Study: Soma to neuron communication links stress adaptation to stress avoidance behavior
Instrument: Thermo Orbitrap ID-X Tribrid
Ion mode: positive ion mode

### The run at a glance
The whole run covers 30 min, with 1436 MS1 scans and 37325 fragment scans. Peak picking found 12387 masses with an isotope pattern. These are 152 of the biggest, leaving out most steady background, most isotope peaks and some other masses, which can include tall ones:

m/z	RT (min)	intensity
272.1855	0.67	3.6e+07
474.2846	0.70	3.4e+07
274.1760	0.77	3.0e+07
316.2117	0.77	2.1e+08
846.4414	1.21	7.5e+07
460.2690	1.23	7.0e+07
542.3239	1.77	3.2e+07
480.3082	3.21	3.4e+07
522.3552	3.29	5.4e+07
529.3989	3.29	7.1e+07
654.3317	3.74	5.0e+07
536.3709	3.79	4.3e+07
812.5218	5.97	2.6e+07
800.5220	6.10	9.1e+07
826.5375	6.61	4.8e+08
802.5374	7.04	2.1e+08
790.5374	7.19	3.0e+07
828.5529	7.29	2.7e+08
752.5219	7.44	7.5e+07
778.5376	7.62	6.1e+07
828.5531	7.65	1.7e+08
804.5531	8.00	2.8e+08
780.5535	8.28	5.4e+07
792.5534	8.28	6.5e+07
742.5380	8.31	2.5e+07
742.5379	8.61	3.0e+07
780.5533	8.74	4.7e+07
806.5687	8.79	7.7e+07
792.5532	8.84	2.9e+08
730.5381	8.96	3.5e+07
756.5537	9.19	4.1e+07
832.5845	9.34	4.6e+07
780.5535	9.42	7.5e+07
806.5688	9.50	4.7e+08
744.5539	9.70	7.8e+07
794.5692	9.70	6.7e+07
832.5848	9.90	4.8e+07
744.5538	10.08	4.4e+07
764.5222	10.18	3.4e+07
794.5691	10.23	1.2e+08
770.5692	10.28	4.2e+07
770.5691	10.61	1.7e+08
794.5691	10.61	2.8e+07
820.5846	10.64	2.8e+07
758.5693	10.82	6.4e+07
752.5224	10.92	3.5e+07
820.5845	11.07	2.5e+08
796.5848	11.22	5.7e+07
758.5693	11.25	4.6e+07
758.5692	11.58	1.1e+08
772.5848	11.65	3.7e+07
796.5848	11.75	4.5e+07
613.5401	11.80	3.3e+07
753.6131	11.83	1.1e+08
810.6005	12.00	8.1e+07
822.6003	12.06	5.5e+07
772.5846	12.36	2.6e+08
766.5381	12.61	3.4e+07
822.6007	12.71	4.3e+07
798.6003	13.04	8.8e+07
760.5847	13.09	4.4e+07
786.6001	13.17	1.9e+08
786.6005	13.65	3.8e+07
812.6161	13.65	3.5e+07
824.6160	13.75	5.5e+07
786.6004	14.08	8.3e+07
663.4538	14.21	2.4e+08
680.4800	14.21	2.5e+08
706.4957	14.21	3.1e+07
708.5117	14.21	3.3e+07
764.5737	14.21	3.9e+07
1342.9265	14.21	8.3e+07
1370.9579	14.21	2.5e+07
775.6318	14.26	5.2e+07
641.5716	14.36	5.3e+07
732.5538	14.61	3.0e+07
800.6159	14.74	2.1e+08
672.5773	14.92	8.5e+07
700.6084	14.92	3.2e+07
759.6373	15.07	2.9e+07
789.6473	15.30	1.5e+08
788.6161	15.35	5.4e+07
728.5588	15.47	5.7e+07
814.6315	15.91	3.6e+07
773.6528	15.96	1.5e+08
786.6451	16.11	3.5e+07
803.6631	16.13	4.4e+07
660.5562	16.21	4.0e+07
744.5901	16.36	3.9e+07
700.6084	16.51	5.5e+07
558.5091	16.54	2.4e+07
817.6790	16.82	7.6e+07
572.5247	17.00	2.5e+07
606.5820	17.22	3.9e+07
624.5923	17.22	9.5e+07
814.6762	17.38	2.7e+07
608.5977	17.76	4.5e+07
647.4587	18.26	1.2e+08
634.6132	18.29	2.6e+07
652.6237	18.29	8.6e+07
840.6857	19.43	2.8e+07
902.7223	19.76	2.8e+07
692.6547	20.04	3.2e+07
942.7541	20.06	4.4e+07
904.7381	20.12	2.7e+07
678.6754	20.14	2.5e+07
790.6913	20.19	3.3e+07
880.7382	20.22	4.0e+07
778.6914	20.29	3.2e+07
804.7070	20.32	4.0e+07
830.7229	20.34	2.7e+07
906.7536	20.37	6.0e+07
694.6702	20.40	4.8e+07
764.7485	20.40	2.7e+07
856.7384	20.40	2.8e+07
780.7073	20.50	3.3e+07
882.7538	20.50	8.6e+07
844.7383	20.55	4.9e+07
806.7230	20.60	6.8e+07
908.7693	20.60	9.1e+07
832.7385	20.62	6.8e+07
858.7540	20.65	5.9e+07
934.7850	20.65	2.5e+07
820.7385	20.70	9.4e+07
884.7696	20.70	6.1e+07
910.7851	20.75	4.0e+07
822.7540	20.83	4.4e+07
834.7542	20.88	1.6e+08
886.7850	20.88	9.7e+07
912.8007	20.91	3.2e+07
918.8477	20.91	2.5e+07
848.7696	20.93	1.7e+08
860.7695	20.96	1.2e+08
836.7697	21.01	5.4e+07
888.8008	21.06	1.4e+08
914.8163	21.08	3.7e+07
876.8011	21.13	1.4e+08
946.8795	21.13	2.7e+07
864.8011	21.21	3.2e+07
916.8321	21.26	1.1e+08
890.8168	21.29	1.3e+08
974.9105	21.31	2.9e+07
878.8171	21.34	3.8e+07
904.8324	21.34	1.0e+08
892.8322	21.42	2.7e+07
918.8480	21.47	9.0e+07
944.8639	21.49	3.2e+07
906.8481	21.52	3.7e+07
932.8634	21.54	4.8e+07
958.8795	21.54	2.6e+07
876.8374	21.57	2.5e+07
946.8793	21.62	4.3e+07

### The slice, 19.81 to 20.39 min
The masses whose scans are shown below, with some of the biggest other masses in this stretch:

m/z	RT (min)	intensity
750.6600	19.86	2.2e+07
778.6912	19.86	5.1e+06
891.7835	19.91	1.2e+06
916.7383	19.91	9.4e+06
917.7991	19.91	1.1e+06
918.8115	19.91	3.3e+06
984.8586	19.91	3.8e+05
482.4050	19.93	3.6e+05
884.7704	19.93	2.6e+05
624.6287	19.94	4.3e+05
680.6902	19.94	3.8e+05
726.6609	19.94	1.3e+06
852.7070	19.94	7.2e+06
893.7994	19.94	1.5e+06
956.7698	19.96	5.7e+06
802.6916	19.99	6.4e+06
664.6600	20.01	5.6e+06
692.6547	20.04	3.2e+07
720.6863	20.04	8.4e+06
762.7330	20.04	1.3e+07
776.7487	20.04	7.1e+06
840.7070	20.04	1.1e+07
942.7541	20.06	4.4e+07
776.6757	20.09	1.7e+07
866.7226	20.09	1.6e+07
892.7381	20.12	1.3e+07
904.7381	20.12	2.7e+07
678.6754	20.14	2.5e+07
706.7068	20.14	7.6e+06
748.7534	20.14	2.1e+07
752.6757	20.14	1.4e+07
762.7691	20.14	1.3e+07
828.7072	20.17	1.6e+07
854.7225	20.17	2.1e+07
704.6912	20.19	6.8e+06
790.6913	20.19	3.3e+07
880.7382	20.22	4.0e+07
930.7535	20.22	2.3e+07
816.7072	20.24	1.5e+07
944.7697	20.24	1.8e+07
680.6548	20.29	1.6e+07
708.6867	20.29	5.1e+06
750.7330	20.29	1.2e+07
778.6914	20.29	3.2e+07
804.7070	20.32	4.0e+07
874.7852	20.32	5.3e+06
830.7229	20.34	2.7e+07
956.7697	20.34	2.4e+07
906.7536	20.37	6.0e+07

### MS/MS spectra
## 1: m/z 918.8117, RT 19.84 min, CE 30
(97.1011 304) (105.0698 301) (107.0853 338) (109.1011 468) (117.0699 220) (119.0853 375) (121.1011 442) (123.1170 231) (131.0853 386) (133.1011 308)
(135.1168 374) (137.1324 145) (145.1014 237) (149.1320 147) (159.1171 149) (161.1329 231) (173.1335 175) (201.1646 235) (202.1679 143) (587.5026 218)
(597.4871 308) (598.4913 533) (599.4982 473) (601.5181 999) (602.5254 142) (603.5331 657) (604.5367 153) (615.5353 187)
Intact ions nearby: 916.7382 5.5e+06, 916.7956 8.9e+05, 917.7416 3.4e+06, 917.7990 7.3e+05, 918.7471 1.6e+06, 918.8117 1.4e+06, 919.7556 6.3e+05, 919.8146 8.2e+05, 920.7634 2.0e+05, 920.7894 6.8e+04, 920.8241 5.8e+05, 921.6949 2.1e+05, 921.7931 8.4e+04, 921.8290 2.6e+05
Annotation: Ion formula probably C57H108NO7+. The spectrum may be mixed.
Peaks:
m/z 97.1011 C7H13+
m/z 105.0698 C8H9+
m/z 107.0853 C8H11+
m/z 109.1011 C8H13+
m/z 117.0699 C9H9+
m/z 119.0853 C9H11+
m/z 121.1011 C9H13+
m/z 123.1170 C9H15+
m/z 131.0853 C10H11+
m/z 133.1011 C10H13+
m/z 135.1168 C10H15+
m/z 137.1324 C10H17+
m/z 145.1014 C11H13+
m/z 149.1320 C11H17+
m/z 159.1171 C12H15+
m/z 161.1329 C12H17+
m/z 587.5026 C38H67O4+
m/z 601.5181 C39H69O4+
m/z 602.5254 C39H70O4+•
m/z 603.5331 C39H71O4+
m/z 615.5353 C40H71O4+

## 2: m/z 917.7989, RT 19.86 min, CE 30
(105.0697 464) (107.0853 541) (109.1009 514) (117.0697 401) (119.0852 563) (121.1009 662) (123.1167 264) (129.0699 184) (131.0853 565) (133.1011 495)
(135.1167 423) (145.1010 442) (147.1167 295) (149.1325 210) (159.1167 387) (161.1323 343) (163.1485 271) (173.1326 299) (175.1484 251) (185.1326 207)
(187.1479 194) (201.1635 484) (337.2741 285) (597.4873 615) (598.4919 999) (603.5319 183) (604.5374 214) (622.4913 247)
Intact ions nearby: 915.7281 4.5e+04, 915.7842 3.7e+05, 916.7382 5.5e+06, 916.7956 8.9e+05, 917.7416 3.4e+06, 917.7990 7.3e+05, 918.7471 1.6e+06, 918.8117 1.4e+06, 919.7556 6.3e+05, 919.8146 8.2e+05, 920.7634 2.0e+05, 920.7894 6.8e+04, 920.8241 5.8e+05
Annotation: Ion formula probably C57H106NO7+. The selected precursor is its M+1 isotope peak. (p = 0.69) The spectrum may be mixed.

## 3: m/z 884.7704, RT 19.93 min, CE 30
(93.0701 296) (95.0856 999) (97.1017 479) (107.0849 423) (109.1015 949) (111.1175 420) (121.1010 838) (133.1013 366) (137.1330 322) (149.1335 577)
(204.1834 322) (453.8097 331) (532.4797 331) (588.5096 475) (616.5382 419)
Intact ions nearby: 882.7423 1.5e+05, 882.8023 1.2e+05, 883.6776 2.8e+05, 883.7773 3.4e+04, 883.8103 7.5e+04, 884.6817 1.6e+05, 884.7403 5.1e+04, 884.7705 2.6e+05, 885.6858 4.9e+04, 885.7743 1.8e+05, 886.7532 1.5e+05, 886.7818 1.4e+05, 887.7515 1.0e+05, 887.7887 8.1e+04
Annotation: Ion C56H102NO6+, likely [M+NH4]+ of C56H98O6; structure open. (p = 1.00). Likely class: Glycerolipids.
Peaks:
m/z 93.0701 C7H9+
m/z 95.0856 C7H11+
m/z 97.1017 C7H13+
m/z 107.0849 C8H11+
m/z 109.1015 C8H13+
m/z 111.1175 C8H15+
m/z 121.1010 C9H13+
m/z 133.1013 C10H13+
m/z 137.1330 C10H17+
m/z 588.5096 C38H68O4+•

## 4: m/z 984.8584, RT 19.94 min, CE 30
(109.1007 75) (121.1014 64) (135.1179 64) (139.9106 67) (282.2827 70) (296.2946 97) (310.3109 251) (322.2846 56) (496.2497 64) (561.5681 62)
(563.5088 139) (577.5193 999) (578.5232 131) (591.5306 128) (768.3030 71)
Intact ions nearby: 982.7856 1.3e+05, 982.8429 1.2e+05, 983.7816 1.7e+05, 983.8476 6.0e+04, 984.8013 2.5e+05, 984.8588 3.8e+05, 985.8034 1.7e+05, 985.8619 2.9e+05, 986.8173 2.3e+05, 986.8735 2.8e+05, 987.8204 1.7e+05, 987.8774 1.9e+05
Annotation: Small ions: 121.1014 C9H13+, 109.1007 C8H13+. No formula scored well. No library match.

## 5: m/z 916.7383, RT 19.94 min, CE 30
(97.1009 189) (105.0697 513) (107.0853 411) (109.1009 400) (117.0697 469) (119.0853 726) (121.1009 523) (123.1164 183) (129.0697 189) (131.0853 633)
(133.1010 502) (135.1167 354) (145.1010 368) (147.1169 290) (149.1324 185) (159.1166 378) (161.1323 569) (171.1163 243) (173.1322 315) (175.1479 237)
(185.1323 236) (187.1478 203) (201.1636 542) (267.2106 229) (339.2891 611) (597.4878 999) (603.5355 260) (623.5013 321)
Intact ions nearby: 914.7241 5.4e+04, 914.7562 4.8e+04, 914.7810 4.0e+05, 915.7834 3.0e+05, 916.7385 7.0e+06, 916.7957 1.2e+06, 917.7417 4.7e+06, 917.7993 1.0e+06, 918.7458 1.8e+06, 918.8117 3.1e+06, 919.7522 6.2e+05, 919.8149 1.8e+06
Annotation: Ion formula C59H98NO6+; adduct and structure open. (p = 1.00). Likely class: Glycerolipids.
Peaks:
m/z 97.1009 C7H13+
m/z 105.0697 C8H9+
m/z 107.0853 C8H11+
m/z 109.1009 C8H13+
m/z 117.0697 C9H9+
m/z 119.0853 C9H11+
m/z 121.1009 C9H13+
m/z 123.1164 C9H15+
m/z 129.0697 C10H9+
m/z 131.0853 C10H11+
m/z 133.1010 C10H13+
m/z 135.1167 C10H15+
m/z 145.1010 C11H13+
m/z 147.1169 C11H15+
m/z 149.1324 C11H17+
m/z 159.1166 C12H15+
m/z 161.1323 C12H17+
m/z 171.1163 C13H15+
m/z 173.1322 C13H17+
m/z 175.1479 C13H19+
m/z 185.1323 C14H17+
m/z 187.1478 C14H19+
m/z 201.1636 C15H21+
m/z 267.2106 C20H27+
m/z 339.2891 C21H39O3+
m/z 597.4878 C39H65O4+
m/z 603.5355 C42H69NO+•
m/z 623.5013 C41H67O4+

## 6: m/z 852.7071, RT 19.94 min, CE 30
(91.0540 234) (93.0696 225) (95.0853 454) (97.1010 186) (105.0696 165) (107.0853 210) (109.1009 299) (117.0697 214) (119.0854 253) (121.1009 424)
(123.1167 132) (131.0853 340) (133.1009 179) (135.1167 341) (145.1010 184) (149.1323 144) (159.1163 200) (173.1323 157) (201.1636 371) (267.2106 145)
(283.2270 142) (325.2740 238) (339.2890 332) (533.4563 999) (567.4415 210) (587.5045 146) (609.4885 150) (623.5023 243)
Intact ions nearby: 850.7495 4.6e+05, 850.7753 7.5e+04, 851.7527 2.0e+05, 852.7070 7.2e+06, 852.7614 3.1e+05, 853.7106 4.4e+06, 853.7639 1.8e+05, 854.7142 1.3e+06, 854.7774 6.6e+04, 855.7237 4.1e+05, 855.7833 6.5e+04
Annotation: Level 3: TG 51:7 | C54H90O6 | [M+NH4]+. Sum composition; the individual chains are not resolved.
Peaks:
m/z 91.0540 C7H7+
m/z 93.0696 C7H9+
m/z 95.0853 C7H11+
m/z 97.1010 C7H13+
m/z 105.0696 C8H9+
m/z 107.0853 C8H11+
m/z 109.1009 C8H13+
m/z 117.0697 C9H9+
m/z 119.0854 C9H11+
m/z 121.1009 C9H13+
m/z 123.1167 C9H15+
m/z 131.0853 C10H11+
m/z 133.1009 C10H13+
m/z 135.1167 C10H15+
m/z 145.1010 C11H13+
m/z 149.1323 C11H17+
m/z 159.1163 C12H15+
m/z 173.1323 C13H17+
m/z 201.1636 C15H21+
m/z 267.2106 C20H27+
m/z 283.2270 C17H31O3+
m/z 325.2740 C20H37O3+
m/z 339.2890 C21H39O3+
m/z 533.4563 C34H61O4+
m/z 587.5045 C41H65NO+•
m/z 623.5023 C41H67O4+

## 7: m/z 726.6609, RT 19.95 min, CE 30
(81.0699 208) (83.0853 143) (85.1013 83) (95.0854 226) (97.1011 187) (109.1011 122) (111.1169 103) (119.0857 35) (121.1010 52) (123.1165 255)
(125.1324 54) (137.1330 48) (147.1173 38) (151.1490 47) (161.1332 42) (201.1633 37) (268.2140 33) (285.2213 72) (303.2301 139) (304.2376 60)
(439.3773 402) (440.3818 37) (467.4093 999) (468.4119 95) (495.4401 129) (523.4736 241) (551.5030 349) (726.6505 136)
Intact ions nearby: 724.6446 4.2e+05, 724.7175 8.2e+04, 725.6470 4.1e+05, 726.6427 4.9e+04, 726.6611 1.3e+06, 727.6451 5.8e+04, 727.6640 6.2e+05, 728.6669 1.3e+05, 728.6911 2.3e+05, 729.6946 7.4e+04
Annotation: triacylglycerol; TG 41:0; C44H84O6; [M+NH4]+.
Peaks:
m/z 81.0699 C6H9+
m/z 83.0853 C6H11+
m/z 85.1013 C6H13+
m/z 95.0854 C7H11+
m/z 97.1011 C7H13+
m/z 109.1011 C8H13+
m/z 111.1169 C8H15+
m/z 121.1010 C9H13+
m/z 123.1165 C9H15+
m/z 125.1324 C9H17+
m/z 137.1330 C10H17+
m/z 285.2213 C20H29O+
m/z 439.3773 C27H51O4+
m/z 467.4093 C29H55O4+
m/z 495.4401 C31H59O4+
m/z 551.5030 C35H67O4+ (C9H21NO2 lost)

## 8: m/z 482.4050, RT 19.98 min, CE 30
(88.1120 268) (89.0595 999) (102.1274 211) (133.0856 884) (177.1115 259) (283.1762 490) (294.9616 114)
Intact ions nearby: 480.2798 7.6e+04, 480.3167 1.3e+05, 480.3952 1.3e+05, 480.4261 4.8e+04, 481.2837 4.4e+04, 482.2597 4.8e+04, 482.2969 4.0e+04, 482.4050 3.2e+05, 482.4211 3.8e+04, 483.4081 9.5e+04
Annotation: Ion formula C25H56NO7+; adduct and structure open. (p = 0.98) Likely class: Organooxygen compounds.

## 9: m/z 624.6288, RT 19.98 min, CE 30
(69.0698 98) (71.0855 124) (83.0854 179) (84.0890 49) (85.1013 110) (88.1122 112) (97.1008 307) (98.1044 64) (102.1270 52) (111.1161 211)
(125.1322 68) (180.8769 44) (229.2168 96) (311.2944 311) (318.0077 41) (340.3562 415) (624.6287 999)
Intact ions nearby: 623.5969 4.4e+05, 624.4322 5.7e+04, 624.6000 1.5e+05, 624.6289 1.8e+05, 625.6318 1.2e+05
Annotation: Ion formula C40H82NO3+; adduct and structure open. (p = 0.98).
Peaks:
m/z 69.0698 C5H9+
m/z 71.0855 C5H11+
m/z 83.0854 C6H11+
m/z 85.1013 C6H13+
m/z 88.1122 C5H14N+
m/z 97.1008 C7H13+
m/z 102.1270 C6H16N+
m/z 111.1161 C8H15+
m/z 125.1322 C9H17+
m/z 229.2168 C14H29O2+
m/z 311.2944 C20H39O2+
m/z 340.3562 C22H46NO+
m/z 624.6287 precursor

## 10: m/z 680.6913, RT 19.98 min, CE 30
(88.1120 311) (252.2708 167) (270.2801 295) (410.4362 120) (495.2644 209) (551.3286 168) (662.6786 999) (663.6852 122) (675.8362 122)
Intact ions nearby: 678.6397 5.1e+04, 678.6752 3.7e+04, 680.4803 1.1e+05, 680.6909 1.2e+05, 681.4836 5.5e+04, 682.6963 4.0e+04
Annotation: Ion C44H90NO3+, likely [M+H]+ of C44H89NO3; structure open. (p = 0.96). Likely class: Sphingolipids.
Peaks:
m/z 88.1120 C5H14N+
m/z 662.6786 C44H88NO2+ (H2O lost)

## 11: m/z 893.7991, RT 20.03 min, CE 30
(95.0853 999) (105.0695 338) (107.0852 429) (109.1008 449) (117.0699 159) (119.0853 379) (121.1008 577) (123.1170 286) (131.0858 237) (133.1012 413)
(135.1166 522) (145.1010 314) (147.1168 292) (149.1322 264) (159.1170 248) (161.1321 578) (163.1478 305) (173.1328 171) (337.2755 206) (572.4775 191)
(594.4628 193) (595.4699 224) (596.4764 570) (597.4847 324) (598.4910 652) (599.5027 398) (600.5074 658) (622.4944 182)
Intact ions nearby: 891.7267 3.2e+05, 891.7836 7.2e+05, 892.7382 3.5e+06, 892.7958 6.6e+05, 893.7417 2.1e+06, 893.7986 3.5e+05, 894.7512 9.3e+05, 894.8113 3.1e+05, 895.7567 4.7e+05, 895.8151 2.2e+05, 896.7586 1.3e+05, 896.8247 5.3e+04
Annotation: Ion formula probably C55H106NO7+. The selected precursor is its M+1 isotope peak. (p = 0.77) The spectrum may be mixed.

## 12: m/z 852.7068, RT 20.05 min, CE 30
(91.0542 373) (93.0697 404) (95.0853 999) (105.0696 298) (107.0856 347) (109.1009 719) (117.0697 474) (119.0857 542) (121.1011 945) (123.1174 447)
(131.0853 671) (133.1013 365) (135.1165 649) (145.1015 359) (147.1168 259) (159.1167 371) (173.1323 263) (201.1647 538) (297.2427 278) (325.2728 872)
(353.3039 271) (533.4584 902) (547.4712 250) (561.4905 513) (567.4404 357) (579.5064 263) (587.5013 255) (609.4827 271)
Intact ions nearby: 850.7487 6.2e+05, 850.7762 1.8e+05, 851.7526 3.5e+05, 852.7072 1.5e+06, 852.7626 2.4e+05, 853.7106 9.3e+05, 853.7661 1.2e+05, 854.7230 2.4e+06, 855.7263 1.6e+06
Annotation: Ion formula C54H94NO6+; adduct and structure open. (p = 0.99). Likely class: Glycerolipids.
Peaks:
m/z 91.0542 C7H7+
m/z 93.0697 C7H9+
m/z 95.0853 C7H11+
m/z 105.0696 C8H9+
m/z 107.0856 C8H11+
m/z 109.1009 C8H13+
m/z 117.0697 C9H9+
m/z 119.0857 C9H11+
m/z 121.1011 C9H13+
m/z 123.1174 C9H15+
m/z 131.0853 C10H11+
m/z 133.1013 C10H13+
m/z 135.1165 C10H15+
m/z 145.1015 C11H13+
m/z 147.1168 C11H15+
m/z 159.1167 C12H15+
m/z 173.1323 C13H17+
m/z 297.2427 C18H33O3+
m/z 325.2728 C20H37O3+
m/z 353.3039 C22H41O3+
m/z 533.4584 C37H59NO+•
m/z 547.4712 C35H63O4+
m/z 561.4905 C39H63NO+•
m/z 567.4404 C37H59O4+
m/z 587.5013 C38H67O4+

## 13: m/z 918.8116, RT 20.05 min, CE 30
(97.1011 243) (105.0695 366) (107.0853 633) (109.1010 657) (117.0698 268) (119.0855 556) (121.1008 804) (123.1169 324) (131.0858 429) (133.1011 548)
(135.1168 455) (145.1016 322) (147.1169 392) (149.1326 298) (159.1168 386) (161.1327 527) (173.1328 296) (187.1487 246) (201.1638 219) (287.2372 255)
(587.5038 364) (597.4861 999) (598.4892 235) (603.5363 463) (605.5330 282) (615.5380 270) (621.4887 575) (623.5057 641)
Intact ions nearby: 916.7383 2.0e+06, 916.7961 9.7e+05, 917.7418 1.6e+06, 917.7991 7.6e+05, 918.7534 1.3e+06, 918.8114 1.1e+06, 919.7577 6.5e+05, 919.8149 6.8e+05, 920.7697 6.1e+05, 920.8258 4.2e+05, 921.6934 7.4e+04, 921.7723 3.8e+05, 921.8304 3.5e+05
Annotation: Ion formula probably C57H108NO7+. (p = 0.54) The spectrum may be mixed.
Peaks:
m/z 97.1011 C7H13+
m/z 105.0695 C8H9+
m/z 107.0853 C8H11+
m/z 109.1010 C8H13+
m/z 117.0698 C9H9+
m/z 119.0855 C9H11+
m/z 121.1008 C9H13+
m/z 123.1169 C9H15+
m/z 131.0858 C10H11+
m/z 133.1011 C10H13+
m/z 135.1168 C10H15+
m/z 145.1016 C11H13+
m/z 147.1169 C11H15+
m/z 149.1326 C11H17+
m/z 159.1168 C12H15+
m/z 161.1327 C12H17+
m/z 173.1328 C13H17+
m/z 187.1487 C14H19+
m/z 201.1638 C15H21+
m/z 287.2372 C20H31O+
m/z 587.5038 C38H67O4+
m/z 605.5330 C35H73O7+

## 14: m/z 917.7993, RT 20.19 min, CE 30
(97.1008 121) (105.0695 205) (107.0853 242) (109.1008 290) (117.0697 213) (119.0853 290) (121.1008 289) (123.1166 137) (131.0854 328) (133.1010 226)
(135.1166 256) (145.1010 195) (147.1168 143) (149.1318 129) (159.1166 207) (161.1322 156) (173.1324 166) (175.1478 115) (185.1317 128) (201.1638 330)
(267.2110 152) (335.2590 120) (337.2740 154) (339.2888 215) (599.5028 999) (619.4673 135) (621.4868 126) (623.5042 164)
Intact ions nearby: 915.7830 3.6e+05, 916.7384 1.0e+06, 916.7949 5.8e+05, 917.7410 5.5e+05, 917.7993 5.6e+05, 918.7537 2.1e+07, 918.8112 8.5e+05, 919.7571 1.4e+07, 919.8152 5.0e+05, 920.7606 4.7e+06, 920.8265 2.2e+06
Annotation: Ion formula probably C57H106NO7+.

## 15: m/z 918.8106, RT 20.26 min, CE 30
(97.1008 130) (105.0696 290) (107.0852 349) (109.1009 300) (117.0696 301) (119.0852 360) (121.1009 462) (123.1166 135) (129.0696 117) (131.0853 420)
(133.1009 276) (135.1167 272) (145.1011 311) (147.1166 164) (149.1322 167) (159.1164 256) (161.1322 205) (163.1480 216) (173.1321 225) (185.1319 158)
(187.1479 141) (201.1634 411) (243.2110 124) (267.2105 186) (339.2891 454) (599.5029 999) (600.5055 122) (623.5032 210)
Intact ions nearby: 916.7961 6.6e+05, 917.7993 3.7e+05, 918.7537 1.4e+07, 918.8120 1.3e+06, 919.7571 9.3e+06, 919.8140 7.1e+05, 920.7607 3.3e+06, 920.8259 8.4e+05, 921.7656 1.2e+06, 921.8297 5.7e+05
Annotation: Small ions: 173.1321 C13H17+, 163.1480 C12H19+, 161.1322 C12H17+, 159.1164 C12H15+, 149.1322 C11H17+, 147.1166 C11H15+, 145.1011 C11H13+, 135.1167 C10H15+, 133.1009 C10H13+, 131.0853 C10H11+, 129.0696 C10H9+, 123.1166 C9H15+, 121.1009 C9H13+, 119.0852 C9H11+, 117.0696 C9H9+, 109.1009 C8H13+, 107.0852 C8H11+, 105.0696 C8H9+, 97.1008 C7H13+. No formula scored well. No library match. The spectrum may be mixed.

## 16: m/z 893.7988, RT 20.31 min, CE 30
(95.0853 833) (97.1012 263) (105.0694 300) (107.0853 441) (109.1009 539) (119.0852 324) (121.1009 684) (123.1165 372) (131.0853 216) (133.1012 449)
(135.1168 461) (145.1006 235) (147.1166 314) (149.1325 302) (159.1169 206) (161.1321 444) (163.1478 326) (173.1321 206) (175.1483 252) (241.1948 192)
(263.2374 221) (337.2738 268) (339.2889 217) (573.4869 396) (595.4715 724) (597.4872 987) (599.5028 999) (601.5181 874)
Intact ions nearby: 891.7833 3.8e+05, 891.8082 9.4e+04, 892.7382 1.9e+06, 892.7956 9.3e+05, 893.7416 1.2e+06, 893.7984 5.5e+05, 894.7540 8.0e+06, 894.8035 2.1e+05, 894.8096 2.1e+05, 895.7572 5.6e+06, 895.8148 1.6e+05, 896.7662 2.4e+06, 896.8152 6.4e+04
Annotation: Ion formula probably C55H106NO7+. The selected precursor is its M+1 isotope peak. (p = 0.85) The spectrum may be mixed.

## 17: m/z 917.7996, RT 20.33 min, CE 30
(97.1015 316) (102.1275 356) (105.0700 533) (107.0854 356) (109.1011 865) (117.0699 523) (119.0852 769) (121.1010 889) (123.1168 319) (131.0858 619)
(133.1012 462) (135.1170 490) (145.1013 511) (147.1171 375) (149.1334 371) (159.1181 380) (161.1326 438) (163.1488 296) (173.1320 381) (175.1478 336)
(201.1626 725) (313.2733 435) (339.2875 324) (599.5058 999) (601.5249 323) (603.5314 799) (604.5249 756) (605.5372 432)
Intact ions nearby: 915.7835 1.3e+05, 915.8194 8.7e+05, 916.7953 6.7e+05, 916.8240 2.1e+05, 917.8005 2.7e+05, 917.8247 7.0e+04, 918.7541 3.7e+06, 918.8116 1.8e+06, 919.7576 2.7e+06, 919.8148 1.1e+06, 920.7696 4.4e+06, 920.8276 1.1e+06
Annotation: Ion formula probably C57H106NO7+. The selected precursor is its M+1 isotope peak. (p = 0.89)

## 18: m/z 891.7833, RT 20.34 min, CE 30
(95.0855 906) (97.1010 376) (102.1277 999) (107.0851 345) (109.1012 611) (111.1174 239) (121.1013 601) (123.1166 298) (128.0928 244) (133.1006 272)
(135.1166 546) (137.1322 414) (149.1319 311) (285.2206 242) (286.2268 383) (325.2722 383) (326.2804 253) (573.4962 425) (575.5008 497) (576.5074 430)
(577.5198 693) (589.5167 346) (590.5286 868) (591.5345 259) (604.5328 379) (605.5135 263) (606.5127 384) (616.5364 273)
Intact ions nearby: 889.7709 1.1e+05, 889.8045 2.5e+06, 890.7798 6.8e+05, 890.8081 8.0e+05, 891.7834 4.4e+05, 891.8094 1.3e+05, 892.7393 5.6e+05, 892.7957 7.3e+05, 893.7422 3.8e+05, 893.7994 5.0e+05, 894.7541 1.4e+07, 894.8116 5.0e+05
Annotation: Ion formula C55H104NO7+; adduct and structure open. (p = 0.90) Likely class: Glycerolipids. The selected precursor is its M+1 isotope peak.

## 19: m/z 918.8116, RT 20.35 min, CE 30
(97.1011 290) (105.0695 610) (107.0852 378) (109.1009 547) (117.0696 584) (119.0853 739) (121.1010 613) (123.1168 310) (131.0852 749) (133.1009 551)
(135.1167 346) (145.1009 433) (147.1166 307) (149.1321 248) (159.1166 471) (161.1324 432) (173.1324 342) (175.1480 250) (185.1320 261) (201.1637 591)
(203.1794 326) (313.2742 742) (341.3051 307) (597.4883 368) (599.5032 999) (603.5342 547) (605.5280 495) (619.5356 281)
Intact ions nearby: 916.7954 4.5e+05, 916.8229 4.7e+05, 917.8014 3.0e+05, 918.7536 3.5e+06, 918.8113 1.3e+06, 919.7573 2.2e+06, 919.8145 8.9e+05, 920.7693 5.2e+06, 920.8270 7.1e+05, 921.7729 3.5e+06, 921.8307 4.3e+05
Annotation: Ion formula C57H108NO7+; adduct and structure open. (p = 0.96) Likely class: Glycerolipids. This scan alone may not settle the call. The spectrum may be mixed.
Peaks:
m/z 97.1011 C7H13+
m/z 105.0695 C8H9+
m/z 107.0852 C8H11+
m/z 109.1009 C8H13+
m/z 117.0696 C9H9+
m/z 119.0853 C9H11+
m/z 121.1010 C9H13+
m/z 123.1168 C9H15+
m/z 131.0852 C10H11+
m/z 133.1009 C10H13+
m/z 135.1167 C10H15+
m/z 145.1009 C11H13+
m/z 147.1166 C11H15+
m/z 149.1321 C11H17+
m/z 159.1166 C12H15+
m/z 161.1324 C12H17+
m/z 173.1324 C13H17+
m/z 175.1480 C13H19+
m/z 185.1320 C14H17+
m/z 201.1637 C15H21+
m/z 203.1794 C15H23+
m/z 341.3051 C21H41O3+
m/z 603.5342 C39H71O4+

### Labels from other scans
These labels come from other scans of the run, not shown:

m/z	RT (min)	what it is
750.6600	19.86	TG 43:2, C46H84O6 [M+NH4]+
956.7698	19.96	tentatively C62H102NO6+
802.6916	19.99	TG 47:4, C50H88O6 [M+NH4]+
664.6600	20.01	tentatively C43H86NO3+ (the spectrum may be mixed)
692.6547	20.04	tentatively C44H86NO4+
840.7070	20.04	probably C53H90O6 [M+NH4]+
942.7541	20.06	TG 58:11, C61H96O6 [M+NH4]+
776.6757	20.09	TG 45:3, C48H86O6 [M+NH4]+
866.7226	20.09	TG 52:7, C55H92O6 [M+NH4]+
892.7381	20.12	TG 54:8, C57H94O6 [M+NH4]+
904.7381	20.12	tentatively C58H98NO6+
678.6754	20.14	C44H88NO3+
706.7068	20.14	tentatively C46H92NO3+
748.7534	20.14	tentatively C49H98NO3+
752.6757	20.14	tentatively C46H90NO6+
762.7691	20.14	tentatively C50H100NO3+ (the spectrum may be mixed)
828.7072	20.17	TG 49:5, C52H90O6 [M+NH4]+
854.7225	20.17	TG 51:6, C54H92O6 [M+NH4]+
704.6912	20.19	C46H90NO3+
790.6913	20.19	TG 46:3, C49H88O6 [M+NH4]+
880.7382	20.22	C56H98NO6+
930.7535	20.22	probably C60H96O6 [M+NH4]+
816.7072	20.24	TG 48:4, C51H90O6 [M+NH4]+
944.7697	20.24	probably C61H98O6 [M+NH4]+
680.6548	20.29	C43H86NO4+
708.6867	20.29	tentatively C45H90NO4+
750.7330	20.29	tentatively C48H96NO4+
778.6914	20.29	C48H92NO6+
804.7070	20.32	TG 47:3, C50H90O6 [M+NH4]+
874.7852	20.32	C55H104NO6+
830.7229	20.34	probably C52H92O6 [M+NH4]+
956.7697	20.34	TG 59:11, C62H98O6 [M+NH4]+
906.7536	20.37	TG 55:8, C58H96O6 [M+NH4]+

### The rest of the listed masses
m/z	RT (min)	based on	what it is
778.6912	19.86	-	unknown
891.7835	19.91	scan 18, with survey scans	probably an isotope peak of 890.7803
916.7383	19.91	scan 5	C59H98NO6+
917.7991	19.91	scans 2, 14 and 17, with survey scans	probably an isotope peak of 916.7957
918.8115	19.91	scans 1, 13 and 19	tentatively C57H108NO7+ (the spectrum may be mixed)
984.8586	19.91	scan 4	unknown
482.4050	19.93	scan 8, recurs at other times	C25H56NO7+ (perhaps background, or a peak's tail)
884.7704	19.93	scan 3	probably C56H98O6 [M+NH4]+
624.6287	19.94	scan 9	C40H82NO3+
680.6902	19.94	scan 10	probably C44H89NO3 [M+H]+
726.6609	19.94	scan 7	TG 41:0, C44H84O6 [M+NH4]+
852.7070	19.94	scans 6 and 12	TG 51:7, C54H90O6 [M+NH4]+
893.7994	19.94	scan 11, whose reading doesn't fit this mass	unknown
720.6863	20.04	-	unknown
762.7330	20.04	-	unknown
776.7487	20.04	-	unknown